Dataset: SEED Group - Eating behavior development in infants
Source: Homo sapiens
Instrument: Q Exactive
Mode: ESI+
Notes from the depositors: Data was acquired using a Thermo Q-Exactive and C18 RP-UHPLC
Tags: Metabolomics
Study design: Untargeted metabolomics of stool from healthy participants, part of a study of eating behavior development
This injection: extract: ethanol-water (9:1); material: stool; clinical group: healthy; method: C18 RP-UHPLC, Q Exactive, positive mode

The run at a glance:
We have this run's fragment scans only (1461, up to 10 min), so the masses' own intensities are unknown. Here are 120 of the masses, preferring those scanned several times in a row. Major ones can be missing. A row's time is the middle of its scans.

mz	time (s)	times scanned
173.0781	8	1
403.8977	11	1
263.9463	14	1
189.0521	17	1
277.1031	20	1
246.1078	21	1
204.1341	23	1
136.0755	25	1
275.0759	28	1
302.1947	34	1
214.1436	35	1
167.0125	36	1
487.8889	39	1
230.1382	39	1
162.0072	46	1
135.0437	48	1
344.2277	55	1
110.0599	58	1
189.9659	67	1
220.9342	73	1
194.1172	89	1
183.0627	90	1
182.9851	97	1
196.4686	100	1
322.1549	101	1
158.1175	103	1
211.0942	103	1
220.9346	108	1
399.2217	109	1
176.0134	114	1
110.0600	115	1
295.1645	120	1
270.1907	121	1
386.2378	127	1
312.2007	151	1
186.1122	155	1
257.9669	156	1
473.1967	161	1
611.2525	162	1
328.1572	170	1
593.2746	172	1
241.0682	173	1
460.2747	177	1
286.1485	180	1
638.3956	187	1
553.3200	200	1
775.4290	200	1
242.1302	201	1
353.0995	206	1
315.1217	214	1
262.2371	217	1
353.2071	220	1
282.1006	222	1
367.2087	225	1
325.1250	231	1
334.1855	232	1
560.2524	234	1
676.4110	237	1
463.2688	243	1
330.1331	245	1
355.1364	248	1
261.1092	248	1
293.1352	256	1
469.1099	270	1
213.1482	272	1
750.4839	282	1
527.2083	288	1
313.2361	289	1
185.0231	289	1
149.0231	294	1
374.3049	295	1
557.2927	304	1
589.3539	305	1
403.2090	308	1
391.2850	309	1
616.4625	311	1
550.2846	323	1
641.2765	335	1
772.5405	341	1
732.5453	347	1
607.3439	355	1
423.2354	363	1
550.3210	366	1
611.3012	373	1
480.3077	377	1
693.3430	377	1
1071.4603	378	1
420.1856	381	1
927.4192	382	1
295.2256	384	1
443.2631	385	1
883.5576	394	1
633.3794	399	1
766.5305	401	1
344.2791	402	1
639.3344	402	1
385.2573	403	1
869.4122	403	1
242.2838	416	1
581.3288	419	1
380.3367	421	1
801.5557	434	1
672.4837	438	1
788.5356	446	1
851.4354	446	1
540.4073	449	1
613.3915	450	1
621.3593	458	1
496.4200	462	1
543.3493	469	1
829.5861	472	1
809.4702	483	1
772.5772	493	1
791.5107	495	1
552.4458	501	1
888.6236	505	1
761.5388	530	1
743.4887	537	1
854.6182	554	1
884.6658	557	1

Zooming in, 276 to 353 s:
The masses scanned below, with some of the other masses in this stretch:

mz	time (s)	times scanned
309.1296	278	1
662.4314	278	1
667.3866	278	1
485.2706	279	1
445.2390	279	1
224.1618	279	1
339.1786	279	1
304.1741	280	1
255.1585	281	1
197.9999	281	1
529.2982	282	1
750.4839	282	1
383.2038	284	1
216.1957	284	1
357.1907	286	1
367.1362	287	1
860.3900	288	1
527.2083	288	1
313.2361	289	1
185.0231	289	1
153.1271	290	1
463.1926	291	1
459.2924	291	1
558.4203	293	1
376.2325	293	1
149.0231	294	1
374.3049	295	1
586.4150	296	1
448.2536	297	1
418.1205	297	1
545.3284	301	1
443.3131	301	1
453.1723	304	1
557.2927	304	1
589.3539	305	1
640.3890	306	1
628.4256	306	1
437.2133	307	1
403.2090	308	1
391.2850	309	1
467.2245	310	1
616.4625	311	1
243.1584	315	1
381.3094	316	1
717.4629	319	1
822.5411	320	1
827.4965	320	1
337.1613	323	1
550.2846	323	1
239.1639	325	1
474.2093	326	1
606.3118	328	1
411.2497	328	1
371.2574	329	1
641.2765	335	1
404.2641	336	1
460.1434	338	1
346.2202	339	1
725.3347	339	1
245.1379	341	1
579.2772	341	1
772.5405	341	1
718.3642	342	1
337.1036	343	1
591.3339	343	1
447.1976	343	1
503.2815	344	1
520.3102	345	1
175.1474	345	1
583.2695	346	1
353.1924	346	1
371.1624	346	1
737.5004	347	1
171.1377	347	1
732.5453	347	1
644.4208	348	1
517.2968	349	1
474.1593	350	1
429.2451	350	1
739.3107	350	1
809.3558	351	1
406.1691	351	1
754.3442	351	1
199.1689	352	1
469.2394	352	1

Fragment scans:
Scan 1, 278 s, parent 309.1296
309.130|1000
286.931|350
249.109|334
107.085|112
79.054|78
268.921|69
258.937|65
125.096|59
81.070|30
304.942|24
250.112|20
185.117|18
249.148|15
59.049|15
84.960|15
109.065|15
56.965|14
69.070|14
Likely formula C14H22O6 ([M+Na]+, ion C14H22NaO6+).
Annotated peaks:
59.049 C3H7O+
79.054 C6H7+
81.070 C6H9+
107.085 C8H11+
109.065 C7H9O+
125.096 C8H13O+
185.117 C10H17O3+
249.109 C12H18NaO4+ loss of C2H4O2
309.130 C14H22NaO6+ (precursor)

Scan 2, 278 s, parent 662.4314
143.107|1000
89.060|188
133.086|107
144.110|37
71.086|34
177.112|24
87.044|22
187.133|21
Likely CCCCCC(=O)OCCOCCOCCOCCOCCOCCOCCOCCOCCOCCOCCOCCO (C30H60O14, [M+NH4]+). Class: Fatty Acyls.
Annotated peaks:
89.060 C4H9O2+ (*CCOCCO)
143.107 C8H15O2+ (*CCOC(=O)CCCCC)
Candidates for C30H60O14 [M+NH4]+, with the chance of each:
CCCCCC(=O)OCCOCCOCCOCCOCCOCCOCCOCCOCCOCCOCCOCCO, p=0.74
something else, p=0.26

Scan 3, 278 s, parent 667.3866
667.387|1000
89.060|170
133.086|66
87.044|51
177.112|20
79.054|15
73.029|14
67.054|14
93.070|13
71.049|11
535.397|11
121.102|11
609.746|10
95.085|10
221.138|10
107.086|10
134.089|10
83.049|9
Elutes with scan 2, and together they fit one molecule, C30H60O14, as [M+NH4]+ there and [M+Na]+ here. Tentatively CCCCCC(=O)OCCOCCOCCOCCOCCOCCOCCOCCOCCOCCOCCOCCO (C30H60O14, [M+Na]+). Another ion of the same compound would help confirm this.
Annotated peaks:
67.054 C5H7+
71.049 C4H7O+
73.029 C3H5O2+
79.054 C6H7+
83.049 C5H7O+
87.044 C4H7O2+
89.060 C4H9O2+
93.070 C7H9+
95.085 C7H11+
107.086 C8H11+
121.102 C9H13+
177.112 C8H17O4+
221.138 C10H21O5+
667.387 C30H60NaO14+ (precursor)

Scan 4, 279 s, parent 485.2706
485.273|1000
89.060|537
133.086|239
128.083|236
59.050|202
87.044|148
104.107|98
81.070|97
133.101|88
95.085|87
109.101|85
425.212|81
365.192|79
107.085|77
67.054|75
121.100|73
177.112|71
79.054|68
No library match. Formula candidates: C20H41N2O11+ 0.12. Small ions: 121.100 C9H13+, 109.101 C8H13+, 107.085 C8H11+, 104.107 C5H14NO+, 95.085 C7H11+, 89.060 C4H9O2+, 87.044 C4H7O2+, 81.070 C6H9+, 79.054 C6H7+, 67.054 C5H7+, 59.050 C3H7O+. Possible markers: 104.107 (choline), 89.060 (polyethylene glycol unit).

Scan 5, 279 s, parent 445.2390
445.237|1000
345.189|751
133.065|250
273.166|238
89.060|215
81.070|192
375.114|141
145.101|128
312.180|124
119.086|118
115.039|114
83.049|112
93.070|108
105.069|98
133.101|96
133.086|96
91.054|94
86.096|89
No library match. No confident formula. Small ions: 145.101 C11H13+, 119.086 C9H11+, 115.039 C5H7O3+, 105.069 C8H9+, 93.070 C7H9+, 91.054 C7H7+, 89.060 C4H9O2+, 86.096 C5H12N+, 83.049 C5H7O+, 81.070 C6H9+. Possible markers: 89.060 (polyethylene glycol unit).

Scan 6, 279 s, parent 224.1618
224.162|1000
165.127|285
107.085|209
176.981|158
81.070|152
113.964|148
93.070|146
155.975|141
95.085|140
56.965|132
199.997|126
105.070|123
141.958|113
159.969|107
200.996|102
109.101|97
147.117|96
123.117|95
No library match. No confident formula.

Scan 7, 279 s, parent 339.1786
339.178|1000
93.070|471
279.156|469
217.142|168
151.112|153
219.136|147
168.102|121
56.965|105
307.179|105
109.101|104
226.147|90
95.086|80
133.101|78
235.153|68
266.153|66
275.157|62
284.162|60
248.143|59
Likely formula C16H28O6 ([M+Na]+, ion C16H28NaO6+).
Annotated peaks:
93.070 C7H9+
95.086 C7H11+
109.101 C8H13+
151.112 C10H15O+
217.142 C11H21O4+
219.136 C12H20NaO2+
279.156 C14H24NaO4+ loss of C2H4O2
284.162 C15H24O5+•
339.178 C16H28NaO6+ (precursor)

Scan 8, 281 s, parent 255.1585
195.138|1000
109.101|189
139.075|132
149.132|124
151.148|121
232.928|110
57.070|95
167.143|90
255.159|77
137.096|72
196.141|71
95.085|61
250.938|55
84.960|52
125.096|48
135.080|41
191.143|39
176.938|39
Likely formula C14H22O4 ([M+H]+, ion C14H23O4+).
Annotated peaks:
57.070 C4H9+
95.085 C7H11+
109.101 C8H13+
125.096 C8H13O+
135.080 C9H11O+
137.096 C9H13O+
139.075 C8H11O2+
149.132 C11H17+
151.148 C11H19+
167.143 C11H19O+ loss of C3H4O3
195.138 C12H19O2+ loss of C2H4O2
255.159 C14H23O4+ (precursor)

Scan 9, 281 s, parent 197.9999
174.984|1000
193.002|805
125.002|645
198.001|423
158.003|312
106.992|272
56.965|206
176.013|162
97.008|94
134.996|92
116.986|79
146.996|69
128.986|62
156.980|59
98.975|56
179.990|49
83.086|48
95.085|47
Probably not a sample metabolite as such: calcium adduct ion, CaC5H8N3OS+.

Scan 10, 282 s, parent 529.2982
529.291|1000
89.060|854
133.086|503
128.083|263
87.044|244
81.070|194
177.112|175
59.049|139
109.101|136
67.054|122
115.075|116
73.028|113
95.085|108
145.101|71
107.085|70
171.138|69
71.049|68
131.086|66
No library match. Formula candidates: C27H45O10+ 0.28. Small ions: 171.138 C10H19O2+, 145.101 C11H13+, 131.086 C10H11+, 115.075 C6H11O2+, 109.101 C8H13+, 107.085 C8H11+, 95.085 C7H11+, 89.060 C4H9O2+, 87.044 C4H7O2+, 81.070 C6H9+, 73.028 C3H5O2+, 71.049 C4H7O+, 67.054 C5H7+, 59.049 C3H7O+. Possible markers: 89.060 (polyethylene glycol unit).

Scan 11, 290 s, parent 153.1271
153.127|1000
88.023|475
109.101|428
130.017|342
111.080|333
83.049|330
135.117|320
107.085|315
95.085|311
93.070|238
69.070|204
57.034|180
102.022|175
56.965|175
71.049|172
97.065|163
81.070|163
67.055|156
Composition C10H17O+; not identified further.
Annotated peaks:
57.034 C3H5O+ loss of C7H12
67.055 C5H7+ loss of C5H10O
69.070 C5H9+ loss of C5H8O
71.049 C4H7O+ loss of C6H10
81.070 C6H9+ loss of C4H8O
83.049 C5H7O+ loss of C5H10
93.070 C7H9+ loss of C3H8O
95.085 C7H11+ loss of C3H6O
97.065 C6H9O+ loss of C4H8
107.085 C8H11+ loss of C2H6O
109.101 C8H13+ loss of C2H4O
111.080 C7H11O+ loss of C3H6
135.117 C10H15+ loss of H2O
153.127 C10H17O+ (precursor)
Candidates for C10H16O [M+H]+, with the chance of each:
Pulegone, CC(C)=C1CCC(C)CC1=O, p=0.12
dihydrocarvone, C=C(C)C1CCC(C)C(=O)C1, p=0.12
5-Isopropenyl-2-methyl-2-vinyltetrahydrofuran, C=CC1(C)CCC(C(=C)C)O1, p=0.08
something else, p=0.68

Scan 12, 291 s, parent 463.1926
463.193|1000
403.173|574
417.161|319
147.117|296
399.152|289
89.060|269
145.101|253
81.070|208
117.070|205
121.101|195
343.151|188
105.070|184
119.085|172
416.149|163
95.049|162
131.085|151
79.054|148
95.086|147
Likely formula C22H32O9 ([M+Na]+, ion C22H32NaO9+).
Annotated peaks:
79.054 C6H7+
81.070 C6H9+
89.060 C4H9O2+
95.049 C6H7O+
95.086 C7H11+
105.070 C8H9+
117.070 C9H9+
119.085 C9H11+
121.101 C9H13+
131.085 C10H11+
145.101 C11H13+
147.117 C11H15+
343.151 C18H24NaO5+
403.173 C20H28NaO7+ loss of C2H4O2
463.193 C22H32NaO9+ (precursor)

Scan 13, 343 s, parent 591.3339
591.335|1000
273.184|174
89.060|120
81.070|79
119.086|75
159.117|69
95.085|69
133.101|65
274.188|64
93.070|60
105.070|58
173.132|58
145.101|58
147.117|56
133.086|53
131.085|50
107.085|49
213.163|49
Likely formula C27H52O12 ([M+Na]+, ion C27H52NaO12+). Another ion of the same compound would help confirm this.
Annotated peaks:
81.070 C6H9+
89.060 C4H9O2+
93.070 C7H9+
95.085 C7H11+
105.070 C8H9+
107.085 C8H11+
119.086 C9H11+
131.085 C10H11+
145.101 C11H13+
147.117 C11H15+
159.117 C12H15+
173.132 C13H17+
213.163 C16H21+
273.184 C18H25O2+
591.335 C27H52NaO12+ (precursor)

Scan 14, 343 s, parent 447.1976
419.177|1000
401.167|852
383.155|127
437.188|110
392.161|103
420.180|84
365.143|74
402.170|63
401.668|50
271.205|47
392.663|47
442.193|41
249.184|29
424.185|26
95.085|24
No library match. Formula candidates: C19H31N2O10+ 0.08.

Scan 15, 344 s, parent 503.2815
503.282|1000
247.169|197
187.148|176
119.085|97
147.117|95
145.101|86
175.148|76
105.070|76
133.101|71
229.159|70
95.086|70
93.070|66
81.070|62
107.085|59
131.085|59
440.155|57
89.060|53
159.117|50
Likely formula C23H44O10 ([M+Na]+, ion C23H44NaO10+). Another ion of the same compound would help confirm this.
Annotated peaks:
81.070 C6H9+
89.060 C4H9O2+
93.070 C7H9+
95.086 C7H11+
105.070 C8H9+
107.085 C8H11+
119.085 C9H11+
131.085 C10H11+
145.101 C11H13+
147.117 C11H15+
159.117 C12H15+
175.148 C13H19+
187.148 C14H19+
229.159 C16H21O+
247.169 C16H23O2+
503.282 C23H44NaO10+ (precursor)

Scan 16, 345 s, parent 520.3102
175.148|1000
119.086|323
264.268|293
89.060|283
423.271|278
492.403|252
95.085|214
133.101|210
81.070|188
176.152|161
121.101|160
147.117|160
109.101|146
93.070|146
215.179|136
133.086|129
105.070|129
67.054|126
Tentative composition C23H47NNaO10+. Another ion of the same compound would help confirm this.
Annotated peaks:
67.054 C5H7+
81.070 C6H9+
89.060 C4H9O2+
93.070 C7H9+
95.085 C7H11+
105.070 C8H9+
109.101 C8H13+
119.086 C9H11+
121.101 C9H13+
147.117 C11H15+
175.148 C13H19+
215.179 C16H23+
264.268 C18H34N+

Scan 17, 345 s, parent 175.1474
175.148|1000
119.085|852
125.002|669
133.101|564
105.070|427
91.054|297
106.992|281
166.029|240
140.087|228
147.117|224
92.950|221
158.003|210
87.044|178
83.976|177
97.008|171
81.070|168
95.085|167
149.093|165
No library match. No confident formula. Neutral losses: C2H4 to 147.117, C4H8 to 119.085. Small ions: 147.117 C11H15+, 119.085 C9H11+, 105.070 C8H9+, 95.085 C7H11+, 91.054 C7H7+, 81.070 C6H9+. Possible markers: 91.054 (benzyl or tropylium).

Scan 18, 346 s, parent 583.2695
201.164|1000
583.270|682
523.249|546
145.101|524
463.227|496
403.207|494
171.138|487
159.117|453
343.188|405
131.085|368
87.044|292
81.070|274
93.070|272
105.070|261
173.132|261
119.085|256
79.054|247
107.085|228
Tentative composition C27H44NaO12+. Another ion of the same compound would help confirm this.
Annotated peaks:
79.054 C6H7+
81.070 C6H9+
87.044 C4H7O2+
93.070 C7H9+
105.070 C8H9+
107.085 C8H11+
119.085 C9H11+
131.085 C10H11+
145.101 C11H13+
159.117 C12H15+
171.138 C10H19O2+
173.132 C13H17+
201.164 C15H21+
343.188 C19H28NaO4+
403.207 C21H32NaO6+
523.249 C25H40NaO10+ loss of C2H4O2
583.270 C27H44NaO12+ (precursor)

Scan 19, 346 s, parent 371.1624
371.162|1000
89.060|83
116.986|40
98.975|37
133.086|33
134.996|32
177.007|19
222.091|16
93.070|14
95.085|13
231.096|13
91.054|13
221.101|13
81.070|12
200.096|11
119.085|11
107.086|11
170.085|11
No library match. No confident formula. Small ions: 119.085 C9H11+, 107.086 C8H11+, 95.085 C7H11+, 93.070 C7H9+, 91.054 C7H7+, 89.060 C4H9O2+, 81.070 C6H9+. Possible markers: 91.054 (benzyl or tropylium), 89.060 (polyethylene glycol unit).

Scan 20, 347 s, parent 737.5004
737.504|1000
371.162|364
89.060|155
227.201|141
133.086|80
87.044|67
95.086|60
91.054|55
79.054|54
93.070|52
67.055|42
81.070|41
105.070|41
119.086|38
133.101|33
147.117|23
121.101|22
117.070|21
Tentative composition C36H74NaO13+. Class: Organooxygen compounds. Another ion of the same compound would help confirm this.
Annotated peaks:
67.055 C5H7+
79.054 C6H7+
81.070 C6H9+
87.044 C4H7O2+
89.060 C4H9O2+
91.054 C7H7+
93.070 C7H9+
95.086 C7H11+
105.070 C8H9+
117.070 C9H9+
119.086 C9H11+
121.101 C9H13+
147.117 C11H15+
227.201 C14H27O2+
737.504 C36H74NaO13+ (precursor)

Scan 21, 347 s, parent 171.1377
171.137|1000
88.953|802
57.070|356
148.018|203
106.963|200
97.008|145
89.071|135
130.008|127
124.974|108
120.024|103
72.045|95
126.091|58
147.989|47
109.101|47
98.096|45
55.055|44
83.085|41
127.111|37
Composition C10H19O2+; not identified further. Some main peaks are unassigned, so the spectrum may be mixed.

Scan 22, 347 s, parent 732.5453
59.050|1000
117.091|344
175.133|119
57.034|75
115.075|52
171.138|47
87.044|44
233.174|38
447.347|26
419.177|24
C36H74O13, seen as [M+NH4]+; assigned to PPG (12), CC(O)COC(C)COC(C)COC(C)COC(C)COC(C)COC(C)COC(C)COC(C)COC(C)COC(C)COC(C)CO. Class: Organooxygen compounds.
Annotated peaks:
57.034 C3H5O+
59.050 C3H7O+
87.044 C4H7O2+
115.075 C6H11O2+
117.091 C6H13O2+
171.138 C10H19O2+
175.133 C9H19O3+
Candidates for C36H74O13 [M+NH4]+, with the chance of each:
PPG (12), CC(O)COC(C)COC(C)COC(C)COC(C)COC(C)COC(C)COC(C)COC(C)COC(C)COC(C)COC(C)CO, p=0.95
something else, p=0.05

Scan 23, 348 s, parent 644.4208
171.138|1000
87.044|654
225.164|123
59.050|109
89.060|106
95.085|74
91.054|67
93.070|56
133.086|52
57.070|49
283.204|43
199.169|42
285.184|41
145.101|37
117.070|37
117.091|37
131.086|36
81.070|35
Tentative composition C30H62NO13+.
Annotated peaks:
57.070 C4H9+
59.050 C3H7O+
87.044 C4H7O2+
89.060 C4H9O2+
91.054 C7H7+
93.070 C7H9+
95.085 C7H11+
171.138 C10H19O2+
199.169 C12H23O2+
225.164 C17H21+
283.204 C20H27O+
285.184 C19H25O2+
Candidates for C30H58O13 [M+NH4]+, with the chance of each:
CCCCCCCC(=O)OCCOCCOCCOCCOCCOCCOCCOCCOCCOCCC(=O)OC, p=0.21
CCCCCCCC(=O)OCCOCCOCCOCCOCCOCCOCCOCCOCCOCCOC(C)=O, p=0.07
CCCCC(CC)C(=O)OCCOCCOCCOCCOCCOCCOCCOCCOCCOCCC(=O)OC, p=0.07
CCCCC(CC)C(=O)OCCOCCOCCOCCOCCOCCOCCOCCOCCOCCOC(C)=O, p=0.03
something else, p=0.62

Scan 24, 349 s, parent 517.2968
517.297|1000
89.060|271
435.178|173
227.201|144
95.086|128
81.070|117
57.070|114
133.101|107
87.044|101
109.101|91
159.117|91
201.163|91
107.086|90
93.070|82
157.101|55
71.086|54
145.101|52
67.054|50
Likely formula C24H46O10 ([M+Na]+, ion C24H46NaO10+). Another ion of the same compound would help confirm this.
Annotated peaks:
57.070 C4H9+
67.054 C5H7+
71.086 C5H11+
81.070 C6H9+
87.044 C4H7O2+
89.060 C4H9O2+
93.070 C7H9+
95.086 C7H11+
107.086 C8H11+
109.101 C8H13+
145.101 C11H13+
157.101 C12H13+
159.117 C12H15+
201.163 C15H21+
227.201 C14H27O2+
517.297 C24H46NaO10+ (precursor)

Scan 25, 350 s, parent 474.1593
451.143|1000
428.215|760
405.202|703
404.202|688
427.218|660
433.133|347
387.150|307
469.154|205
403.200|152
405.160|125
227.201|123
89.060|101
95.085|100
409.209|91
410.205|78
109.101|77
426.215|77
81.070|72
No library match. No confident formula. Small ions: 109.101 C8H13+, 95.085 C7H11+, 89.060 C4H9O2+, 81.070 C6H9+.

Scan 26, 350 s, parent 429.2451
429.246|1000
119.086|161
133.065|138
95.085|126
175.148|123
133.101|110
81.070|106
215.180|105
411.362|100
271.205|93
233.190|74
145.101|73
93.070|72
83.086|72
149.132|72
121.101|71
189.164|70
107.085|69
Tentatively CCCCCCCCCC(=O)OCCOCCOCCOCCOCC(=O)O (C20H38O8, [M+Na]+). A better scan would help confirm this.
Annotated peaks:
81.070 C6H9+
83.086 C6H11+
93.070 C7H9+
95.085 C7H11+
107.085 C8H11+
119.086 C9H11+
121.101 C9H13+
133.065 C9H9O+
145.101 C11H13+
149.132 C11H17+
175.148 C13H19+
189.164 C14H21+
215.180 C16H23+
233.190 C16H25O+
271.205 C19H27O+
429.246 C20H38NaO8+ (precursor)
Candidates for C20H38O8 [M+Na]+, with the chance of each:
CCCCCCCCCC(=O)OCCOCCOCCOCCOCC(=O)O, p=0.63
something else, p=0.37

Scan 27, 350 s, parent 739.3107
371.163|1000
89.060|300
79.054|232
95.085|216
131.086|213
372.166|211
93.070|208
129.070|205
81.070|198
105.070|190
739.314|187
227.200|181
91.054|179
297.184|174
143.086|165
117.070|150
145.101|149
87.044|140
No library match. Formula candidates: C31H51N2O18+ 0.25. Small ions: 145.101 C11H13+, 143.086 C11H11+, 131.086 C10H11+, 129.070 C10H9+, 117.070 C9H9+, 105.070 C8H9+, 95.085 C7H11+, 93.070 C7H9+, 91.054 C7H7+, 89.060 C4H9O2+, 87.044 C4H7O2+, 81.070 C6H9+, 79.054 C6H7+. Possible markers: 91.054 (benzyl or tropylium), 89.060 (polyethylene glycol unit).

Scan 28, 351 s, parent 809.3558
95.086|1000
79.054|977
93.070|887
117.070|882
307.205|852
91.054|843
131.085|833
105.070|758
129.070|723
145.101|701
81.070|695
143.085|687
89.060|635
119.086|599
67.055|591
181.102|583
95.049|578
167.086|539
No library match. No confident formula. Small ions: 145.101 C11H13+, 143.085 C11H11+, 131.085 C10H11+, 129.070 C10H9+, 119.086 C9H11+, 117.070 C9H9+, 105.070 C8H9+, 95.086 C7H11+, 95.049 C6H7O+, 93.070 C7H9+, 91.054 C7H7+, 89.060 C4H9O2+, 81.070 C6H9+, 79.054 C6H7+, 67.055 C5H7+. Possible markers: 91.054 (benzyl or tropylium), 89.060 (polyethylene glycol unit).

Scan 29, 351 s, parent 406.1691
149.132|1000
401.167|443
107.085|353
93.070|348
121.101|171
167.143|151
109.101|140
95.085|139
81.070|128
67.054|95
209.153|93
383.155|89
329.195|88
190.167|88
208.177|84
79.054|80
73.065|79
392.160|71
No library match. No confident formula. Small ions: 167.143 C11H19O+, 149.132 C11H17+, 121.101 C9H13+, 109.101 C8H13+, 107.085 C8H11+, 95.085 C7H11+, 93.070 C7H9+, 81.070 C6H9+, 79.054 C6H7+, 73.065 C4H9O+, 67.054 C5H7+.

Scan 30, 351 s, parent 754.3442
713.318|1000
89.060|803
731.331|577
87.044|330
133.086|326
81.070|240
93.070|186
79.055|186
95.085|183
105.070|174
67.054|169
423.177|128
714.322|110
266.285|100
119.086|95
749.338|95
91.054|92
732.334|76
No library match. No confident formula. Small ions: 119.086 C9H11+, 105.070 C8H9+, 95.085 C7H11+, 93.070 C7H9+, 91.054 C7H7+, 89.060 C4H9O2+, 87.044 C4H7O2+, 81.070 C6H9+, 79.055 C6H7+, 67.054 C5H7+. Possible markers: 89.060 (polyethylene glycol unit).

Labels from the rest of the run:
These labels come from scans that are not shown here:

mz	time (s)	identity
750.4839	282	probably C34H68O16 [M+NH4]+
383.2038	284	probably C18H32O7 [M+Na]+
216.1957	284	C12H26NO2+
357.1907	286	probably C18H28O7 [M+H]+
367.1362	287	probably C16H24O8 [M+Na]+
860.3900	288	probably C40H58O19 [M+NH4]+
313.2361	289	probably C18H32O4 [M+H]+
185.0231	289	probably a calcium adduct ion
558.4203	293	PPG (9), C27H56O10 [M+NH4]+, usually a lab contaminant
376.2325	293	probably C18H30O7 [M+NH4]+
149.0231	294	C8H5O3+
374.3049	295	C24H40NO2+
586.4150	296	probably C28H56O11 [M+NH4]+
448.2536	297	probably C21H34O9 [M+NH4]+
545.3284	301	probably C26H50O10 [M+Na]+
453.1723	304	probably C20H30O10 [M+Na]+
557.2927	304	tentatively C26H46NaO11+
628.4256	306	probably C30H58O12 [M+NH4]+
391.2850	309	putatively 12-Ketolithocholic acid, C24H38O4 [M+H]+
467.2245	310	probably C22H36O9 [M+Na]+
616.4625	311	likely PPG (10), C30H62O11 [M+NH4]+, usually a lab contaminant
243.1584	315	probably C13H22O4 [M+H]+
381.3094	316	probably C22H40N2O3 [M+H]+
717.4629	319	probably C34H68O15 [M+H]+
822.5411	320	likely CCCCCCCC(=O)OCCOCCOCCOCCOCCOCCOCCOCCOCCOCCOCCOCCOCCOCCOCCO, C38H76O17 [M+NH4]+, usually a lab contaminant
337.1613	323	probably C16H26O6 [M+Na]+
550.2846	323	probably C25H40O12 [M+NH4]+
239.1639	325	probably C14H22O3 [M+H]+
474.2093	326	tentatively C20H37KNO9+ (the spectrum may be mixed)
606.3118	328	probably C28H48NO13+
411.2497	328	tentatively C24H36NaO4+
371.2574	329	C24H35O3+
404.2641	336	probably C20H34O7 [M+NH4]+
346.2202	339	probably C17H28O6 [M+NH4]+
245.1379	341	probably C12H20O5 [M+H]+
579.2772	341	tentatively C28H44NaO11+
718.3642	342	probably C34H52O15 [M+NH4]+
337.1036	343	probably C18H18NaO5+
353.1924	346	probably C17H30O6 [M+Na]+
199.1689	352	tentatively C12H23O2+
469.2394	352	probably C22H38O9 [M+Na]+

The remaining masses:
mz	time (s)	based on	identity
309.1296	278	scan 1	probably C14H22O6 [M+Na]+
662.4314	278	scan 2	likely CCCCCC(=O)OCCOCCOCCOCCOCCOCCOCCOCCOCCOCCOCCOCCO, C30H60O14 [M+NH4]+, usually a lab contaminant
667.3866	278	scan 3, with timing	probably [M+Na]+ of the molecule that gives 662.4314 (C30H60O14), usually a lab contaminant
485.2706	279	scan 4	unknown
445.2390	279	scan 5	unknown
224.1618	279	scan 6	unknown
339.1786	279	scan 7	probably C16H28O6 [M+Na]+
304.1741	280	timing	probably [M+NH4]+ of the molecule that gives 309.1296 (C14H22O6)
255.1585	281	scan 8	probably C14H22O4 [M+H]+
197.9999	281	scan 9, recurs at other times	probably a calcium adduct ion (perhaps background, or a peak's tail)
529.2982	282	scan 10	unknown
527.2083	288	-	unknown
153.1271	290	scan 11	C10H17O+
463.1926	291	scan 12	probably C22H32O9 [M+Na]+
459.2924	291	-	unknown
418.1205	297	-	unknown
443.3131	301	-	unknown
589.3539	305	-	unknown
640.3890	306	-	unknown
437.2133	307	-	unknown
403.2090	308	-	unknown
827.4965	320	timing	probably [M+Na]+ of the molecule that gives 822.5411 (C38H76O17), usually a lab contaminant
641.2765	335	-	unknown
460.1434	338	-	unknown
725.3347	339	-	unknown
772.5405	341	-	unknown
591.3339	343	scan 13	probably C27H52O12 [M+Na]+
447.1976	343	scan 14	unknown
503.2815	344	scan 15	probably C23H44O10 [M+Na]+
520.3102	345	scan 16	tentatively C23H47NNaO10+
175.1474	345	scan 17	unknown
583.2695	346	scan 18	tentatively C27H44NaO12+
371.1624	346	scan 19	unknown
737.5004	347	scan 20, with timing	probably [M+Na]+ of the molecule that gives 732.5453 (PPG (12)), usually a lab contaminant
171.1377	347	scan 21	probably C10H19O2+ (the spectrum may be mixed)
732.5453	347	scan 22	PPG (12), C36H74O13 [M+NH4]+, usually a lab contaminant
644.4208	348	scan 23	tentatively C30H62NO13+
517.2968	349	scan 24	probably C24H46O10 [M+Na]+
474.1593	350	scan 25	unknown
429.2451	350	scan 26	tentatively CCCCCCCCCC(=O)OCCOCCOCCOCCOCC(=O)O, C20H38O8 [M+Na]+, usually a lab contaminant
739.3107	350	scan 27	unknown
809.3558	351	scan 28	unknown
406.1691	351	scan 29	unknown
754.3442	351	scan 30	unknown

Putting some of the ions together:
- At 278 s, 2 masses probably come from one molecule, C14H22O6: 309.1296 [M+Na]+ and 304.1741 [M+NH4]+.
- At 278 s, 2 masses probably come from one molecule, likely CCCCCC(=O)OCCOCCOCCOCCOCCOCCOCCOCCOCCOCCOCCOCCO (C30H60O14), usually a lab contaminant: 662.4314 [M+NH4]+ and 667.3866 [M+Na]+.
- At 320 s, 2 masses probably come from one molecule, likely CCCCCCCC(=O)OCCOCCOCCOCCOCCOCCOCCOCCOCCOCCOCCOCCOCCOCCOCCO (C38H76O17), usually a lab contaminant: 822.5411 [M+NH4]+ and 827.4965 [M+Na]+.
- At 347 s, 2 masses probably come from one molecule, PPG (12) (C36H74O13), usually a lab contaminant: 732.5453 [M+NH4]+ and 737.5004 [M+Na]+.